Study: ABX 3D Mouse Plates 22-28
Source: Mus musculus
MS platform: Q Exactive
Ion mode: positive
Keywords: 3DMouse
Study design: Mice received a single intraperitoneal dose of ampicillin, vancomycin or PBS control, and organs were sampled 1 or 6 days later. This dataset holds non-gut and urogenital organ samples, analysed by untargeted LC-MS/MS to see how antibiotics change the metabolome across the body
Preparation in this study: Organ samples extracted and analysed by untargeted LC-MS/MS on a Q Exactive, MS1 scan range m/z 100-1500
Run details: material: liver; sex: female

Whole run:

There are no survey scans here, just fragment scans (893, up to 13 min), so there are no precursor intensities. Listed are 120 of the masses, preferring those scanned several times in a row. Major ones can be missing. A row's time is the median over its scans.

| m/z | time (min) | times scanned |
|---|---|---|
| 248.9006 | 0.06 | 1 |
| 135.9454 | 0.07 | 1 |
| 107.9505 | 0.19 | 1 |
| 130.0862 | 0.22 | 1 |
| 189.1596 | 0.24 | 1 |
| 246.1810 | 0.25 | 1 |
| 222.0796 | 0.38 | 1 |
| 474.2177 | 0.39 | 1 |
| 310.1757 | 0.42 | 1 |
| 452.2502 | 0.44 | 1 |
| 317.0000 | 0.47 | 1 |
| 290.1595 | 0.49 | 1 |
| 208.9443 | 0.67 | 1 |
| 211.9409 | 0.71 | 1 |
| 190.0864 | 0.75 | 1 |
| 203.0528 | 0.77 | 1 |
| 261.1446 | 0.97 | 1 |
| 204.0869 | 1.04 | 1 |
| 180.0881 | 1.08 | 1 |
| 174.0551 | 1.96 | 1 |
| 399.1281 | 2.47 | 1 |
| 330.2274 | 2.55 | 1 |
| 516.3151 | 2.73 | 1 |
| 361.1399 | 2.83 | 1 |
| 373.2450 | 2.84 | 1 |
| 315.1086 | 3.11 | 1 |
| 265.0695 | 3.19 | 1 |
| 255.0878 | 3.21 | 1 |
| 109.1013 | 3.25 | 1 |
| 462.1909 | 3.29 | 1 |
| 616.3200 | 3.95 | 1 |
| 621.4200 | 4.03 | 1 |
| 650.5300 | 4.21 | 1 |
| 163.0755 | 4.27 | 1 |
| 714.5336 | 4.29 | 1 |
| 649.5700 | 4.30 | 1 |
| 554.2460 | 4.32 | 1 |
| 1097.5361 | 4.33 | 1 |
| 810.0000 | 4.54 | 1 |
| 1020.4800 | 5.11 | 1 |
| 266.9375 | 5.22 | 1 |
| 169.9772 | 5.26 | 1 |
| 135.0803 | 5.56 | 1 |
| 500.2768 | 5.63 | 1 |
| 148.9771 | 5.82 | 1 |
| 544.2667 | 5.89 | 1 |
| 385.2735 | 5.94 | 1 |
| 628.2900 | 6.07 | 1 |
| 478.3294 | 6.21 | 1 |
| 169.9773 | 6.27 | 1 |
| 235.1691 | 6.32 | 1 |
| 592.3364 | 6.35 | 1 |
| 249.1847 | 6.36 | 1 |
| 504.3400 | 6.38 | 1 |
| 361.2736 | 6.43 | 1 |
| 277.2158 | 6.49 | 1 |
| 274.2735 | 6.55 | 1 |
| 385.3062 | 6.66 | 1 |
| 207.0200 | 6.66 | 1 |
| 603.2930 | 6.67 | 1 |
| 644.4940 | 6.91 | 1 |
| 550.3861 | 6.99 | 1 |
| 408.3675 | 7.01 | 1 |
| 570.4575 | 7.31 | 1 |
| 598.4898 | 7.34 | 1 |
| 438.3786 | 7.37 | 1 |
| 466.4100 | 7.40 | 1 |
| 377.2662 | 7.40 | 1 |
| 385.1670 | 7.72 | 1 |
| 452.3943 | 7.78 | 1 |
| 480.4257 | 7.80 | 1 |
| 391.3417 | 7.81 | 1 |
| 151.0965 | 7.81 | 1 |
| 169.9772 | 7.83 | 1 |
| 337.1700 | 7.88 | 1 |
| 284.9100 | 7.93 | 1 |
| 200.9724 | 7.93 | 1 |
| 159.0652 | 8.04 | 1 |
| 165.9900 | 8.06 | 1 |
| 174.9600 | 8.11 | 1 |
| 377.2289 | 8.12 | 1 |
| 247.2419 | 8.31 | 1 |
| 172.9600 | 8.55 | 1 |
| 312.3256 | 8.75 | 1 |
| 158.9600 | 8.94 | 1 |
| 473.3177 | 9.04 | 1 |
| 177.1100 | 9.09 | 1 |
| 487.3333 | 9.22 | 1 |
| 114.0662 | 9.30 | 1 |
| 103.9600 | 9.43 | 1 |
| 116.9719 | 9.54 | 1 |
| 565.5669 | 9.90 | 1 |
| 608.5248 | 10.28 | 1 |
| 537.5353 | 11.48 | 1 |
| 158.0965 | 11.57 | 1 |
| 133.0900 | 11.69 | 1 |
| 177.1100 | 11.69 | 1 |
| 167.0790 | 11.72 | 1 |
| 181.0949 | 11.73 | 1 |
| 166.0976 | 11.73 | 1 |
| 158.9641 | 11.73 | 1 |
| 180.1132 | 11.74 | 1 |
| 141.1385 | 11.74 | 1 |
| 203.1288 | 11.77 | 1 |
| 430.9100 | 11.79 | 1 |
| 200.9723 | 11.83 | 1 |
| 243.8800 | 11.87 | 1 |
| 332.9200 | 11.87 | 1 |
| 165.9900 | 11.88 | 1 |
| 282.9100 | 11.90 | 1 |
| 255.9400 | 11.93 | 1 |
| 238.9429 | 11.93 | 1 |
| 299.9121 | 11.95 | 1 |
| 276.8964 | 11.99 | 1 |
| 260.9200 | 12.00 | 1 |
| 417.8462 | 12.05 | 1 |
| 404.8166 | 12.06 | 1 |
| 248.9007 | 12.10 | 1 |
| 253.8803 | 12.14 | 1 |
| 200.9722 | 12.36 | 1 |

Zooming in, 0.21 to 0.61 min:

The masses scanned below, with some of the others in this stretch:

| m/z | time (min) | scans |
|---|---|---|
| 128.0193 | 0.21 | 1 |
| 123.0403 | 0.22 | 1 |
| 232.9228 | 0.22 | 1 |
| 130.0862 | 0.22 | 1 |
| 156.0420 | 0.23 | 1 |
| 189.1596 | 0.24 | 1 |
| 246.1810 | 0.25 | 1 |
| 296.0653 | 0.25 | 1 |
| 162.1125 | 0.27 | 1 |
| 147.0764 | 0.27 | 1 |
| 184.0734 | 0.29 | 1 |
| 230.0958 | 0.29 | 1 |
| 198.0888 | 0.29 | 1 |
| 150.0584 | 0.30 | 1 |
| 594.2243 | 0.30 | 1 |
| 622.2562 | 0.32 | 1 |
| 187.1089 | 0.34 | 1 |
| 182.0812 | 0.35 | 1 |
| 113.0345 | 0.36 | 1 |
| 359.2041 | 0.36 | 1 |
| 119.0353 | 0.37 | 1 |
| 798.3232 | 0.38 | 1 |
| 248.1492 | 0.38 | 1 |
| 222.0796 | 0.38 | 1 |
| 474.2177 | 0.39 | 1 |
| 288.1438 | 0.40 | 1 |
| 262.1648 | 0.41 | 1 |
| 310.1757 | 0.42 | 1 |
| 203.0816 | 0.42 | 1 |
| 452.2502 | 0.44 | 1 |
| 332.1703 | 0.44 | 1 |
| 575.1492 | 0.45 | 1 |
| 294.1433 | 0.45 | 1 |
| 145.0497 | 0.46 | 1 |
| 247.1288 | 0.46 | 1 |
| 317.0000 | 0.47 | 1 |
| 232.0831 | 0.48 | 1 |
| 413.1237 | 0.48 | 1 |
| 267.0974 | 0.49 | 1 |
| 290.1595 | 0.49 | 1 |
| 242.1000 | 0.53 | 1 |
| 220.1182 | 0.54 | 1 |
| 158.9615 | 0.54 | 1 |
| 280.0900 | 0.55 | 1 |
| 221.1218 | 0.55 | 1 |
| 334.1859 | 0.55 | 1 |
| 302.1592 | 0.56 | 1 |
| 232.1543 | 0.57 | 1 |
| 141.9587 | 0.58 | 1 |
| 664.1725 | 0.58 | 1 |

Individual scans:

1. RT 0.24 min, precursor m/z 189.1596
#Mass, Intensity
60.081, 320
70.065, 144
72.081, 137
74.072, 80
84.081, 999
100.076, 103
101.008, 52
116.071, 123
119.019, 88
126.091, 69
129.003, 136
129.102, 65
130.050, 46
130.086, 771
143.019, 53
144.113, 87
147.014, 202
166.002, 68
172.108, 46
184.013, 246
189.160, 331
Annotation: C9H20N2O2, [M+H]+: Nepsilon,nepsilon,nepsilon-trimethyllysine or an isomer (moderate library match). C[N+](C)(C)CCCCC(N)C(=O)[O-]. Compound class: Organic acids and derivatives / Carboxylic acids and derivatives.
Peak assignments: m/z 60.081 C3H10N+; m/z 84.081 C5H10N+; m/z 130.086 C6H12NO2+ (C3H9N lost); m/z 189.160 C9H21N2O2+ precursor

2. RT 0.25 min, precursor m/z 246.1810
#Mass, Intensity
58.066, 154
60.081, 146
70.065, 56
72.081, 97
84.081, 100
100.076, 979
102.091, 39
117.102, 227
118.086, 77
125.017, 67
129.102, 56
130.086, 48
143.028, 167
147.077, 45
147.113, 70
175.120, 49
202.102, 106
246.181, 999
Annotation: Ion formula C11H24N3O3+; adduct and structure open. Estimated probability 1.00. Class: Carboxylic acids and derivatives.
Ranked candidates for C11H24N3O3 [M]+: C[N+](C)(C)CC(=O)NCCCCC(N)C(=O)O (22%); C[N+](C)(C)CC(=O)NC(CCCCN)C(=O)O (in silico) (12%); none of these (66%)
Peak assignments: m/z 58.066 C3H8N+; m/z 60.081 C3H10N+; m/z 70.065 C4H8N+; m/z 72.081 C4H10N+; m/z 84.081 C5H10N+; m/z 100.076 C5H10NO+; m/z 102.091 C5H12NO+; m/z 117.102 C5H13N2O+; m/z 118.086 C5H12NO2+; m/z 129.102 C6H13N2O+; m/z 130.086 C6H12NO2+; m/z 147.077 C5H11N2O3+ (C6H13N lost); m/z 147.113 C6H15N2O2+ (C5H9NO lost); m/z 246.181 C11H24N3O3+ precursor

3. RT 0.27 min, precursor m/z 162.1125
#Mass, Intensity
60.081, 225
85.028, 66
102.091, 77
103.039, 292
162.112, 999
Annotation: Ion formula C7H16NO3+; adduct and structure open. Estimated probability 1.00.
Peak assignments: m/z 60.081 C3H10N+; m/z 85.028 C4H5O2+; m/z 102.091 C5H12NO+ (C2H4O2 lost); m/z 103.039 C4H7O3+ (C3H9N lost); m/z 162.112 C7H16NO3+ precursor

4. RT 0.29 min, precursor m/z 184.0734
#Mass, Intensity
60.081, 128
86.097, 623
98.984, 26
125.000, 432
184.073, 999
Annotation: C5H15NO4P, seen as [M]+. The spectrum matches Phosphocholine, C[N+](C)(C)CCOP(=O)(O)O (MSI level 2). Belongs to Organic nitrogen compounds / Organonitrogen compounds.
Peak assignments: m/z 60.081 C3H10N+ protonated trimethylamine; m/z 86.097 C5H12N+ (H3PO4 lost); m/z 98.984 H4O4P+ (C5H11N lost); m/z 125.000 C2H6O4P+ (C3H9N lost); m/z 184.073 C5H15NO4P+ precursor

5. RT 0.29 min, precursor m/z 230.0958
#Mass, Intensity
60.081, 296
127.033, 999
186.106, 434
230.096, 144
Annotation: Neutral formula C9H15N3O2S ([M+H]+); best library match Ergothioneine, SMILES C[N+](C)(C)C(Cc1c[nH]c(=S)[nH]1)C(=O)[O-]. Compound class: Organic acids and derivatives / Carboxylic acids and derivatives.
Peak assignments: m/z 60.081 C3H10N+ protonated trimethylamine; m/z 127.033 C5H7N2S+; m/z 186.106 C8H16N3S+ (CO2 lost); m/z 230.096 C9H16N3O2S+ precursor

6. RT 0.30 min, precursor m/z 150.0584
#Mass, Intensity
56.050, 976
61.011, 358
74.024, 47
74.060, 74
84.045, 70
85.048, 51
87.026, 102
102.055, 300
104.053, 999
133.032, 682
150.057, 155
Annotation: Level 2: Methionine | C5H11NO2S | [M+H]+ | OC(=O)C(N)CCSC. Compound class: Organic acids and derivatives / Carboxylic acids and derivatives.
Peak assignments: m/z 56.050 C3H6N+ (C2H6O2S lost); m/z 61.011 C2H5S+ (C3H7NO2 lost); m/z 74.024 C2H4NO2+ (C3H8S lost); m/z 74.060 C3H8NO+ (C2H4OS lost); m/z 84.045 C4H6NO+; m/z 87.026 C4H7S+ (CH5NO2 lost); m/z 102.055 C4H8NO2+ (CH4S lost); m/z 104.053 C4H10NS+ (CH2O2 lost); m/z 133.032 C5H9O2S+ (NH3 lost); m/z 150.057 C5H12NO2S+ precursor

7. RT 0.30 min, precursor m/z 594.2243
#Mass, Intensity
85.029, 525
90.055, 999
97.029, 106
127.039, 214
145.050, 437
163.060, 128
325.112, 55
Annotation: Ion formula C21H40NO18+; adduct and structure open. Estimated probability 0.93. Class: Organooxygen compounds.
Peak assignments: m/z 85.029 C4H5O2+; m/z 97.029 C5H5O2+; m/z 127.039 C6H7O3+; m/z 145.050 C6H9O4+; m/z 163.060 C6H11O5+; m/z 325.112 C12H21O10+

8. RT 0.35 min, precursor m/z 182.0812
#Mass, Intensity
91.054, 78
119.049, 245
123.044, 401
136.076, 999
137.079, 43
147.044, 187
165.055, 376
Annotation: Level 2: Tyrosine | C9H11NO3 | [M+H]+ | NC(Cc1ccc(O)cc1)C(=O)O. (Carboxylic acids and derivatives).
Peak assignments: m/z 91.054 C7H7+ (C2H5NO3 lost); m/z 119.049 C8H7O+ (CH5NO2 lost); m/z 123.044 C7H7O2+ (C2H5NO lost); m/z 136.076 C8H10NO+ (CH2O2 lost); m/z 147.044 C9H7O2+ (H2O + NH3 lost); m/z 165.055 C9H9O3+ (NH3 lost)

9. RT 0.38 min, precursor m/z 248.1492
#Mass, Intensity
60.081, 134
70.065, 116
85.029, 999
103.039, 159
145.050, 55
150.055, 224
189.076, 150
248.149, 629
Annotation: CAR 4:0;O, C11H21NO5, [M+H]+; acylcarnitine by its class-specific fragments.
Peak assignments: m/z 60.081 C3H10N+; m/z 70.065 C4H8N+; m/z 85.029 C4H5O2+; m/z 103.039 C4H7O3+; m/z 145.050 C6H9O4+; m/z 150.055 C8H8NO2+; m/z 189.076 C8H13O5+ (C3H9N lost); m/z 248.149 C11H22NO5+ precursor

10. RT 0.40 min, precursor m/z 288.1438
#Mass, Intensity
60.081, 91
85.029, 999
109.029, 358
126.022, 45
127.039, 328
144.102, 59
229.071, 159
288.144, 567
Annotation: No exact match. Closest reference: CAR 5:1 ([M]+ 244.1543), shifted by +43.9898 (+CO2). That gives C13H22NO6+. Probably a carboxyl group added; the site is not known. The formula is firmer than the structure.
Peak assignments: m/z 60.081 C3H10N+; m/z 85.029 C4H5O2+; m/z 127.039 C6H7O3+; m/z 144.102 C7H14NO2+; m/z 229.071 C10H13O6+ (C3H9N lost); m/z 288.144 C13H22NO6+ precursor

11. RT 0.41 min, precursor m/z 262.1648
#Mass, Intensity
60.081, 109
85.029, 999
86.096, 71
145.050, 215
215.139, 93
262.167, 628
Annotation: Level 3: CAR 5:0;O | C12H23NO5 | [M+H]+.
Peak assignments: m/z 60.081 C3H10N+; m/z 85.029 C4H5O2+; m/z 86.096 C5H12N+; m/z 145.050 C6H9O4+; m/z 262.167 C12H24NO5+ precursor

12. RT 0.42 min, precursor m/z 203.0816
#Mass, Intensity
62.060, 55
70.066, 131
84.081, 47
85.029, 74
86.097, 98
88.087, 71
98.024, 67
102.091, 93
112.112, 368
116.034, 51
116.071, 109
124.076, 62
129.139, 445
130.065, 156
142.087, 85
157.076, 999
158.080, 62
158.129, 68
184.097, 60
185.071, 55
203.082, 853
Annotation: Ion formula C11H11N2O2+; adduct and structure open. Estimated probability 0.99.
Ranked candidates for C11H10N2O2 [M+H]+: Imino-tryptophan, N=C(Cc1c[nH]c2ccccc12)C(=O)O (7%); 1,2,3,6-tetrahydropyrrolo[3,2-e]indole-2-carboxylic acid, O=C(O)C1Cc2c(ccc3[nH]ccc23)N1 (5%); none of these (88%)
Peak assignments: m/z 85.029 C4H5O2+; m/z 98.024 C4H4NO2+; m/z 130.065 C9H8N+ (C2H3NO2 lost); m/z 157.076 C10H9N2+ (CH2O2 lost); m/z 185.071 C11H9N2O+ (H2O lost); m/z 203.082 C11H11N2O2+ precursor

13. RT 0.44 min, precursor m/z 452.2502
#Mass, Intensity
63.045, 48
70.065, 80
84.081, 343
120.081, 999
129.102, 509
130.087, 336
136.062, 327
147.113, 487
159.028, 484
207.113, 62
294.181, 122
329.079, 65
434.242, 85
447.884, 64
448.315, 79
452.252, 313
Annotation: Likely formula C21H33N5O6 ([M+H]+, ion C21H34N5O6+). Estimated probability 0.96. Class: Polypeptides.
Ranked candidates for C21H33N5O6 [M+H]+: CC(N)C(=O)NC(CO)C(=O)NC(Cc1ccccc1)C(=O)NC(CCCCN)C(=O)O (in silico) (22%); none of these (78%)
Peak assignments: m/z 70.065 C4H8N+; m/z 84.081 C5H10N+; m/z 120.081 C8H10N+; m/z 129.102 C6H13N2O+; m/z 130.087 C6H12NO2+; m/z 136.062 C5H6N5+; m/z 147.113 C6H15N2O2+; m/z 159.028 C4H5N3O4+•; m/z 207.113 C11H15N2O2+; m/z 294.181 C15H24N3O3+; m/z 452.252 C21H34N5O6+ precursor

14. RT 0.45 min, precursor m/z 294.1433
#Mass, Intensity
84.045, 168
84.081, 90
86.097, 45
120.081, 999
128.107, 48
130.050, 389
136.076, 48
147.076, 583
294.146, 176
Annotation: [M+H]+ of C14H19N3O4. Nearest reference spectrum Phe-Gln, NC(=O)CCC(NC(=O)C(N)Cc1ccccc1)C(=O)O; the fit is partial, so an isomer is as likely. (Organic acids and derivatives / Carboxylic acids and derivatives).
Peak assignments: m/z 84.045 C4H6NO+; m/z 120.081 C8H10N+; m/z 130.050 C5H8NO3+; m/z 136.076 C8H10NO+; m/z 147.076 C5H11N2O3+; m/z 294.146 C14H20N3O4+ precursor

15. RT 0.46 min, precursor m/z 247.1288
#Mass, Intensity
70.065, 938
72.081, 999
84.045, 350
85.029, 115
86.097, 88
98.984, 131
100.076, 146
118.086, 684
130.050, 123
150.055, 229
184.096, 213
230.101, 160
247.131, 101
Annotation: Likely formula C10H18N2O5 ([M+H]+, ion C10H19N2O5+). Estimated probability 0.97. Class: Carboxylic acids and derivatives.
Ranked candidates for C10H18N2O5 [M+H]+: gamma-glutamylvaline, CC(C)C(NC(=O)CCC(N)C(=O)O)C(=O)O (47%); H-glu-val-oh, CC(C)C(NC(=O)C(N)CCC(=O)O)C(=O)O (6%); 2-amino-5-[[(1S)-1-carboxybutyl]amino]-5-oxopentanoic acid, CCCC(NC(=O)CCC(N)C(=O)O)C(=O)O (5%); none of these (42%)
Peak assignments: m/z 70.065 C4H8N+; m/z 72.081 C4H10N+; m/z 84.045 C4H6NO+; m/z 85.029 C4H5O2+; m/z 86.097 C5H12N+; m/z 100.076 C5H10NO+; m/z 118.086 C5H12NO2+; m/z 130.050 C5H8NO3+; m/z 150.055 C8H8NO2+; m/z 184.096 C9H14NO3+ (CH5NO2 lost); m/z 230.101 C10H16NO5+ (NH3 lost); m/z 247.131 C10H19N2O5+ precursor

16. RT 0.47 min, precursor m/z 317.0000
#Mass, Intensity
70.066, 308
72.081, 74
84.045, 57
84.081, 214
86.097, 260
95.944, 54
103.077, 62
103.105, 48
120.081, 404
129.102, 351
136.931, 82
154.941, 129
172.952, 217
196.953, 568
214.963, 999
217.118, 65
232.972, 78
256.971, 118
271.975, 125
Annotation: By mass alone: 86.097 C5H12N+, 84.081 C5H10N+, 84.045 C4H6NO+, 72.081 C4H10N+, 70.066 C4H8N+. Often a marker: 86.097 (leucine or isoleucine immonium), 84.081 (lysine or pipecolate immonium), 70.066 (proline immonium); isomers are possible.

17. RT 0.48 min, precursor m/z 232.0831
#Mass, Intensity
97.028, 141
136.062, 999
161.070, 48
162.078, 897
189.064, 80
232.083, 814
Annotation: Ion formula C10H10N5O2+; adduct and structure open. Estimated probability 0.98. Class: Imidazopyrimidines.
Peak assignments: m/z 97.028 C5H5O2+; m/z 136.062 C5H6N5+ (C5H4O2 lost); m/z 161.070 C9H9N2O+ (CHN3O lost); m/z 162.078 C7H8N5+ (C3H2O2 lost); m/z 232.083 C10H10N5O2+ precursor

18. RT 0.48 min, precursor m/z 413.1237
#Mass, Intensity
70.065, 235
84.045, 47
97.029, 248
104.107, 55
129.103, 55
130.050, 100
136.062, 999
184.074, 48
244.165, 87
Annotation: Likely formula C15H20N6O6S ([M+H]+, ion C15H21N6O6S+). Estimated probability 0.90. Class: 5'-deoxyribonucleosides.
Ranked candidates for C15H20N6O6S [M+H]+: CC(=O)NC(CSCC1OC(n2cnc3c(N)ncnc32)C(O)C1O)C(=O)O (in silico) (21%); none of these (79%)
Peak assignments: m/z 70.065 C4H8N+; m/z 84.045 C4H6NO+; m/z 97.029 C5H5O2+; m/z 104.107 C5H14NO+; m/z 129.103 C6H13N2O+; m/z 130.050 C5H8NO3+; m/z 136.062 C5H6N5+

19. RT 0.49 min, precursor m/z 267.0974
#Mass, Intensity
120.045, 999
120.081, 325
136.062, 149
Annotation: Best structure, with high confidence: Aminobenzoyl-glutamate, Nc1ccc(C(=O)NC(CCC(=O)O)C(=O)O)cc1 (C12H14N2O5, [M+H]+). Estimated probability 0.95. Class: Carboxylic acids and derivatives.
Ranked candidates for C12H14N2O5 [M+H]+: Aminobenzoyl-glutamate, Nc1ccc(C(=O)NC(CCC(=O)O)C(=O)O)cc1 (95%); none of these (5%)
Peak assignments: m/z 120.045 C7H6NO+ from *C(=O)c1ccc(N)cc1; m/z 120.081 C8H10N+

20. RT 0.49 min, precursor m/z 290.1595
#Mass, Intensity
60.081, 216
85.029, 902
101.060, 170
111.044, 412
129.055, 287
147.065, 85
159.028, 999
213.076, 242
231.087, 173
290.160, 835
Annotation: acylcarnitine; CAR 6:1;O2; C13H23NO6; [M+H]+.
Peak assignments: m/z 60.081 C3H10N+; m/z 85.029 C4H5O2+; m/z 101.060 C5H9O2+; m/z 111.044 C6H7O2+; m/z 129.055 C6H9O3+; m/z 147.065 C6H11O4+; m/z 159.028 C6H7O5+; m/z 213.076 C10H13O5+; m/z 231.087 C10H15O6+ (C3H9N lost); m/z 290.160 C13H24NO6+ precursor

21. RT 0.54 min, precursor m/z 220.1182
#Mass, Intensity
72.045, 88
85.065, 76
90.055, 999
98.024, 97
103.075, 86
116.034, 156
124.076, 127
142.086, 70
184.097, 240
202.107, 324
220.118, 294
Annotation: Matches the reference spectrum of pantothenic acid. Formula C9H17NO5, ion [M+H]+, structure CC(C)(CO)C(O)C(=O)NCCC(=O)O. Compound class: Organic oxygen compounds / Organooxygen compounds.
Peak assignments: m/z 72.045 C3H6NO+; m/z 85.065 C5H9O+; m/z 90.055 C3H8NO2+; m/z 98.024 C4H4NO2+; m/z 103.075 C5H11O2+ from *C(O)C(C)(C)CO; m/z 116.034 C4H6NO3+ from *C(=O)NCCC(=O)O; m/z 124.076 C7H10NO+; m/z 142.086 C7H12NO2+ (C2H6O3 lost); m/z 184.097 C9H14NO3+ (2 H2O lost); m/z 202.107 C9H16NO4+ (H2O lost); m/z 220.118 C9H18NO5+ precursor

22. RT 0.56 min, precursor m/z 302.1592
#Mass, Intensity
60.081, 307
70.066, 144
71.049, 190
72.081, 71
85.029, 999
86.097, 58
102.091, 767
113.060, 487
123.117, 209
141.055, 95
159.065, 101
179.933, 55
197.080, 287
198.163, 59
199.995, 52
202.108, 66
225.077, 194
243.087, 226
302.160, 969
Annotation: acylcarnitine; CAR 7:2;O2; C14H23NO6; [M+H]+.
Peak assignments: m/z 60.081 C3H10N+; m/z 70.066 C4H8N+; m/z 71.049 C4H7O+; m/z 72.081 C4H10N+; m/z 85.029 C4H5O2+; m/z 86.097 C5H12N+; m/z 102.091 C5H12NO+; m/z 113.060 C6H9O2+; m/z 123.117 C9H15+; m/z 141.055 C7H9O3+; m/z 159.065 C7H11O4+; m/z 197.080 C10H13O4+; m/z 202.108 C9H16NO4+; m/z 225.077 C11H13O5+; m/z 243.087 C11H15O6+ (C3H9N lost); m/z 302.160 C14H24NO6+ precursor

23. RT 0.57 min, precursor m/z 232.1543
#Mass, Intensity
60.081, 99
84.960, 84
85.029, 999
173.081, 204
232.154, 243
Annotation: Lipid: CAR 4:0 (C11H21NO4, [M+H]+).
Peak assignments: m/z 60.081 C3H10N+; m/z 85.029 C4H5O2+; m/z 173.081 C8H13O4+ (C3H9N lost); m/z 232.154 C11H22NO4+ precursor

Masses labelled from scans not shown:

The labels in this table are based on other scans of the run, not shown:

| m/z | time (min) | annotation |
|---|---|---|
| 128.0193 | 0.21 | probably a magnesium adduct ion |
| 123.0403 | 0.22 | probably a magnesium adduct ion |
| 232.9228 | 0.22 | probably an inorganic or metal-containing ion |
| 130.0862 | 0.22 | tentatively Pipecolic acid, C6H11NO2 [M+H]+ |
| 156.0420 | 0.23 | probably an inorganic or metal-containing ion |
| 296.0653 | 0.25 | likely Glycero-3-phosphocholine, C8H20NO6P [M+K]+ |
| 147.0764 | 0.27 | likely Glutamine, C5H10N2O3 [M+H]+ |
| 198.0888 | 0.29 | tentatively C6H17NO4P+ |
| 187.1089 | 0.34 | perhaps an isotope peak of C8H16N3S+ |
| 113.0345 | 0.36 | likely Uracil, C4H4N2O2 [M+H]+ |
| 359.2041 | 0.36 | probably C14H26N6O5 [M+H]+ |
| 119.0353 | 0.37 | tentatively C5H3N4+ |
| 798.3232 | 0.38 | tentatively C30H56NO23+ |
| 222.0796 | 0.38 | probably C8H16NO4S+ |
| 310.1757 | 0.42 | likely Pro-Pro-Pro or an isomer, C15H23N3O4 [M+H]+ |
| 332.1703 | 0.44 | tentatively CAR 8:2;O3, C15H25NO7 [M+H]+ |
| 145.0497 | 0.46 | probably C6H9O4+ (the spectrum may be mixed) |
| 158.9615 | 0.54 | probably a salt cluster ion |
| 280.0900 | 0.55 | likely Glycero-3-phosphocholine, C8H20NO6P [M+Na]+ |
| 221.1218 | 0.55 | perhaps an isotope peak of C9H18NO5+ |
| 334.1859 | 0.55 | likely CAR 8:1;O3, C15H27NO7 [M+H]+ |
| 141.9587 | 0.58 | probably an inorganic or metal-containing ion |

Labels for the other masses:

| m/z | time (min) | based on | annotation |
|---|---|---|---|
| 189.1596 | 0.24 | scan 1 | tentatively Nepsilon,nepsilon,nepsilon-trimethyllysine or an isomer, C9H20N2O2 [M+H]+ |
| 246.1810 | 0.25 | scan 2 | C11H24N3O3+ |
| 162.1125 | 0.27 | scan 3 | C7H16NO3+ |
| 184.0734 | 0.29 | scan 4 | putatively Phosphocholine, C5H15NO4P [M]+ |
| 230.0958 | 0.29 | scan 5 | putatively Ergothioneine, C9H15N3O2S [M+H]+ |
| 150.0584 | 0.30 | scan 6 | putatively Methionine, C5H11NO2S [M+H]+ |
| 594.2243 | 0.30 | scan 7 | C21H40NO18+ |
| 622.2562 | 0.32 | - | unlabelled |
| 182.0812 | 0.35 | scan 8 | putatively Tyrosine, C9H11NO3 [M+H]+ |
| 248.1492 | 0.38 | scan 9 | CAR 4:0;O, C11H21NO5 [M+H]+ |
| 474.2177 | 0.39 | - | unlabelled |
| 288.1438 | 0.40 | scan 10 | C13H22NO6+ |
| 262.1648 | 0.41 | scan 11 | CAR 5:0;O, C12H23NO5 [M+H]+ |
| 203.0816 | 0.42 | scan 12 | C11H11N2O2+ |
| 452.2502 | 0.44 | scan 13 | probably C21H33N5O6 [M+H]+ |
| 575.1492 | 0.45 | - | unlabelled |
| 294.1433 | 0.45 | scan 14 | tentatively Phe-Gln or an isomer, C14H19N3O4 [M+H]+ |
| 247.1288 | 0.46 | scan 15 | probably C10H18N2O5 [M+H]+ |
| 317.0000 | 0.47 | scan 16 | unlabelled |
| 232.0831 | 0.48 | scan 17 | C10H10N5O2+ |
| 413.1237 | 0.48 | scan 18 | probably C15H20N6O6S [M+H]+ |
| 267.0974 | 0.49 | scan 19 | Aminobenzoyl-glutamate, C12H14N2O5 [M+H]+ |
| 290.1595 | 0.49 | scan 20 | CAR 6:1;O2, C13H23NO6 [M+H]+ |
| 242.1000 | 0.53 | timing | probably [M+Na]+ of the molecule that gives 220.1182 (putatively pantothenic acid) |
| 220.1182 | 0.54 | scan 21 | putatively pantothenic acid, C9H17NO5 [M+H]+ |
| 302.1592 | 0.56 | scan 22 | CAR 7:2;O2, C14H23NO6 [M+H]+ |
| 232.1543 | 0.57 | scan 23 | CAR 4:0, C11H21NO4 [M+H]+ |
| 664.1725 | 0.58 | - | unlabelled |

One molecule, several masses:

- At 0.54 min, 2 masses probably come from one molecule, putatively pantothenic acid (C9H17NO5): 220.1182 [M+H]+ and 242.1000 [M+Na]+.